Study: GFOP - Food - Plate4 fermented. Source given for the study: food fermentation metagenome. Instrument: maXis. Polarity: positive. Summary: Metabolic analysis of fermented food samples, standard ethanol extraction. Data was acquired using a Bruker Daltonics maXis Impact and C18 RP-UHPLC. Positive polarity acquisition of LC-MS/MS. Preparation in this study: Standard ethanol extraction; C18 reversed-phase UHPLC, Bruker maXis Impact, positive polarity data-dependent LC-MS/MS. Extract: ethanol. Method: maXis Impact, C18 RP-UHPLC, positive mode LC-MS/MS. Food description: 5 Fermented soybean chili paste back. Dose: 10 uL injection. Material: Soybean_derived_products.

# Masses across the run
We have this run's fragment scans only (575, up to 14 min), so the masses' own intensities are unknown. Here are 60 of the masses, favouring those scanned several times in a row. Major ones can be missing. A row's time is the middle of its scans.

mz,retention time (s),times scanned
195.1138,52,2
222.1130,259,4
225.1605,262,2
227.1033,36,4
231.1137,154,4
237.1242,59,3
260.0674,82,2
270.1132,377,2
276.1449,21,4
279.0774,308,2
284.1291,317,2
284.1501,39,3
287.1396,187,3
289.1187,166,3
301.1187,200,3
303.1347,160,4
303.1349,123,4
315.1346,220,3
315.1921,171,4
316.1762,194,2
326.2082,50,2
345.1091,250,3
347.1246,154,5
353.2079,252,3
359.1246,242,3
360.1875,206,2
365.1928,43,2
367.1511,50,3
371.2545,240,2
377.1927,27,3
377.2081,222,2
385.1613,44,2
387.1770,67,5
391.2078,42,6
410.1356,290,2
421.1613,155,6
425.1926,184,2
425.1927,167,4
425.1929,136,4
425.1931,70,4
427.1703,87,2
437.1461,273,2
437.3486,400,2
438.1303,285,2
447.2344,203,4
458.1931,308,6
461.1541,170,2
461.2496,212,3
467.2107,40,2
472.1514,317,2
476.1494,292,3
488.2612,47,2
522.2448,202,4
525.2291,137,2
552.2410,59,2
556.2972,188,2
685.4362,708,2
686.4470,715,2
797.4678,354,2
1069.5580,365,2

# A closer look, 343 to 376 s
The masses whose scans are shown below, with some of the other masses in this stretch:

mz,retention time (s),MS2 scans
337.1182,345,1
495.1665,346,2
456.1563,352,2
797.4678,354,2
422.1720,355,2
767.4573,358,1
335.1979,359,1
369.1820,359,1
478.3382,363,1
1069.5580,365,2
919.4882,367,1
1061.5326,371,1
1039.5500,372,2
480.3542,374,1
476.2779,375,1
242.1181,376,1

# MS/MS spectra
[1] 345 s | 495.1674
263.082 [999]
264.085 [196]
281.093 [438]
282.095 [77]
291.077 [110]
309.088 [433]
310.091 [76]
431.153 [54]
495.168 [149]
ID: Fragment formulas: 309.088 C17H13N2O4+, 281.093 C16H13N2O3+, 263.082 C16H11N2O2+. Likely formula C28H22N4O5 ([M+H]+, ion C28H23N4O5+).
Candidates for C28H22N4O5 [M+H]+, with the chance of each:
  O=C(NC(Cc1c[nH]c2ccccc12)C(=O)O)c1cc2c([nH]c3ccccc32)c(-c2ccc(CO)o2)n1 (in silico): 0.19
  other: 0.81

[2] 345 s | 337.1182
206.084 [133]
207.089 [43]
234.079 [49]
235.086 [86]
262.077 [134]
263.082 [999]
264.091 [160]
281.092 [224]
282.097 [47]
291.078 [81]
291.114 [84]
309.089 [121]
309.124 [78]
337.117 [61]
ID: Likely metal adduct ion.

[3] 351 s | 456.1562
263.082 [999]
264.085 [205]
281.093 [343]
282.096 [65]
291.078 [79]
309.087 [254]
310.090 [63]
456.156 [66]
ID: Peaks explained: 309.087 C17H13N2O4+, 281.093 C16H13N2O3+, 263.082 C16H11N2O2+. Likely formula C26H21N3O5 ([M+H]+, ion C26H22N3O5+).
Candidates for C26H21N3O5 [M+H]+, with the chance of each:
  O=C(NC(Cc1ccccc1)C(=O)O)c1cc2c([nH]c3ccccc32)c(-c2ccc(CO)o2)n1 (in silico): 0.21
  other: 0.79

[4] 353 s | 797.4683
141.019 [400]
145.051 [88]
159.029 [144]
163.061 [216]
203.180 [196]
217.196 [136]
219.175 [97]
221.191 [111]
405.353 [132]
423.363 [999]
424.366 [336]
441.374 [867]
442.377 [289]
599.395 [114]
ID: Fragment formulas: 441.374 C30H49O2+, 423.363 C30H47O+. [M+H]+ of C42H68O14; a weak lead is Soyasaponin III, CC1(C)CC(O)C2(C)CCC3(C)C(=CCC4C5(C)CCC(OC6OC(C(=O)O)C(O)C(O)C6OC6OC(CO)C(O)C(O)C6O)C(C)(CO)C5CCC43C)C2C1 or something close to it. Likely class: Prenol lipids.

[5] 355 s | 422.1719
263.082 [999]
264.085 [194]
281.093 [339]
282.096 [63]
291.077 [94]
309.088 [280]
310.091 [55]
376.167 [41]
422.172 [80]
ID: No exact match. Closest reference: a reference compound, CC(C)CC(NC(=O)c1cc(-c2ccccn2)nc2ccccc12)C(=O)O ([M+H]+ 364.1656), shifted by +58.0055 (+C2H2O2). Formula C23H23N3O5, [M+H]+. The link is tentative.

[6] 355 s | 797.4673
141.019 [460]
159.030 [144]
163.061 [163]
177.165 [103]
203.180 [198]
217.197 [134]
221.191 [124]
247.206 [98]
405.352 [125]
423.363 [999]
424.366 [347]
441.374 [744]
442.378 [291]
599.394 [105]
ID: Assigned ions: 441.374 C30H49O2+, 423.363 C30H47O+, 203.180 C15H23+, 163.061 C6H11O5+, 159.030 C6H7O5+, 141.019 C6H5O4+. [M+H]+ of C42H68O14; a weak lead is Soyasaponin III, CC1(C)CC(O)C2(C)CCC3(C)C(=CCC4C5(C)CCC(OC6OC(C(=O)O)C(O)C(O)C6OC6OC(CO)C(O)C(O)C6O)C(C)(CO)C5CCC43C)C2C1 or something close to it. Likely class: Prenol lipids.

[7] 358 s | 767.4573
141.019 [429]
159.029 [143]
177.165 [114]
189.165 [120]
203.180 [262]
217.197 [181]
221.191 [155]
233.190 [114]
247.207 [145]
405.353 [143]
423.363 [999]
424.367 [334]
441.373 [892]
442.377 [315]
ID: Peaks explained: 441.373 C30H49O2+, 423.363 C30H47O+, 141.019 C6H5O4+. [M+H]+ of C41H66O13; probably Soyasaponin IV, CC1(C)CC(O)C2(C)CCC3(C)C(=CCC4C5(C)CCC(OC6OC(C(=O)O)C(O)C(O)C6OC6OCC(O)C(O)C6O)C(C)(CO)C5CCC43C)C2C1 or a near isomer.
Candidates for C41H66O13 [M+H]+, with the chance of each:
  Soyasaponin IV, CC1(C)CC(O)C2(C)CCC3(C)C(=CCC4C5(C)CCC(OC6OC(C(=O)O)C(O)C(O)C6OC6OCC(O)C(O)C6O)C(C)(CO)C5CCC43C)C2C1: 0.31
  CC1(C)CC(O)C2(C)CCC3(C)C(=CCC4C5(C)CCC(OC6OC(C(=O)O)C(O)C(O)C6OC6OC(CO)C(O)C6O)C(C)(CO)C5CCC43C)C2C1: 0.05
  other: 0.64

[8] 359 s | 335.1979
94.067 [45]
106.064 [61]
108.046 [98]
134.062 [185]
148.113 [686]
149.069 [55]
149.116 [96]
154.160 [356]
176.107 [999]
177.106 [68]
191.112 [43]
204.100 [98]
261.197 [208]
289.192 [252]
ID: Mass differences fit CH2O2 to 289.192, C2H2O3 to 261.197. Peaks explained: 176.107 C11H14NO+, 148.113 C10H14N+. Likely formula C18H26N2O4 ([M+H]+, ion C18H27N2O4+). Likely class: Carboxylic acids and derivatives.

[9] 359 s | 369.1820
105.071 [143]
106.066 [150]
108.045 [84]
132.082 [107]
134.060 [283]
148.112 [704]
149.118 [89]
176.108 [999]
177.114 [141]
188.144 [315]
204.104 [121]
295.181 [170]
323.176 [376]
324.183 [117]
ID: Mass differences fit CH2O2 to 323.176, C2H2O3 to 295.181. Fragments: 323.176 C20H23N2O2+, 295.181 C19H23N2O+, 188.144 C13H18N+, 176.108 C11H14NO+, 148.112 C10H14N+, 134.060 C8H8NO+. Likely formula C21H24N2O4 ([M+H]+, ion C21H25N2O4+). Likely class: Carboxylic acids and derivatives.

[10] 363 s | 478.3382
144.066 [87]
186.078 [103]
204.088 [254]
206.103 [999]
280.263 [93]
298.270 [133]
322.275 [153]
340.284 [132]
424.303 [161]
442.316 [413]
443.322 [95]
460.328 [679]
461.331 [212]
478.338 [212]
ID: Mass differences fit H2O to 460.328. By mass alone: 144.066 C6H10NO3+.

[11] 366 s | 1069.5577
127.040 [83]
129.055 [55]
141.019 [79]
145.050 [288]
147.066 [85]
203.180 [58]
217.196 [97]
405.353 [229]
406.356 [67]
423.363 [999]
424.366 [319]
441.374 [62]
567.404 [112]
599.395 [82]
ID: Peaks explained: 423.363 C30H47O+, 145.050 C6H9O4+. [M+H]+ of C54H84O21; probably Soyasaponin bg, CC1=C(O)C(=O)CC(OC2CC(C)(C)CC3C4=CCC5C6(C)CCC(OC7OC(C(=O)O)C(O)C(O)C7OC7OC(CO)C(O)C(O)C7OC7OC(C)C(O)C(O)C7O)C(C)(CO)C6CCC5(C)C4(C)CCC23C)O1 or a near isomer.

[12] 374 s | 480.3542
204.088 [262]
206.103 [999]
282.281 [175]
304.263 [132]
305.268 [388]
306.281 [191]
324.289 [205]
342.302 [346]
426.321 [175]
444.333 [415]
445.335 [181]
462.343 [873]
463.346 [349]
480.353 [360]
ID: Assigned ions: 462.343 C24H48NO7+, 444.333 C24H46NO6+, 206.103 C8H16NO5+. Likely formula C24H49NO8 ([M+H]+, ion C24H50NO8+).

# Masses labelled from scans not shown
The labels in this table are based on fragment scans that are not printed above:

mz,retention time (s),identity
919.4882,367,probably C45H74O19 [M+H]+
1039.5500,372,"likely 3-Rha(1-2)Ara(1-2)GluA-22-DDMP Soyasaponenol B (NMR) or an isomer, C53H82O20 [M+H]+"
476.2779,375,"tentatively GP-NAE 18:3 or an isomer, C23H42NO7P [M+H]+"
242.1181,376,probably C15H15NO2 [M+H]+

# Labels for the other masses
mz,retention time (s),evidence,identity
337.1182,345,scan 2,probably a metal adduct ion
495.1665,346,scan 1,probably C28H22N4O5 [M+H]+
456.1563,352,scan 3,probably C26H21N3O5 [M+H]+
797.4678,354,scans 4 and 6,"tentatively Soyasaponin III or an isomer, C42H68O14 [M+H]+"
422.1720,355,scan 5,probably C23H23N3O5 [M+H]+
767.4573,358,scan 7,"likely Soyasaponin IV or an isomer, C41H66O13 [M+H]+"
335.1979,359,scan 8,probably C18H26N2O4 [M+H]+
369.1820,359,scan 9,probably C21H24N2O4 [M+H]+
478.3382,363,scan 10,unlabelled
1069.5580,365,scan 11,"likely Soyasaponin bg or an isomer, C54H84O21 [M+H]+"
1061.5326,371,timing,probably [M+Na]+ of the molecule that gives 1039.5500 (C53H82O20)
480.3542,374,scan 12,probably C24H49NO8 [M+H]+

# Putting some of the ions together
- At 372 s, 2 masses probably come from one molecule, likely 3-Rha(1-2)Ara(1-2)GluA-22-DDMP Soyasaponenol B (NMR) or an isomer (C53H82O20): 1039.5500 [M+H]+ and 1061.5326 [M+Na]+.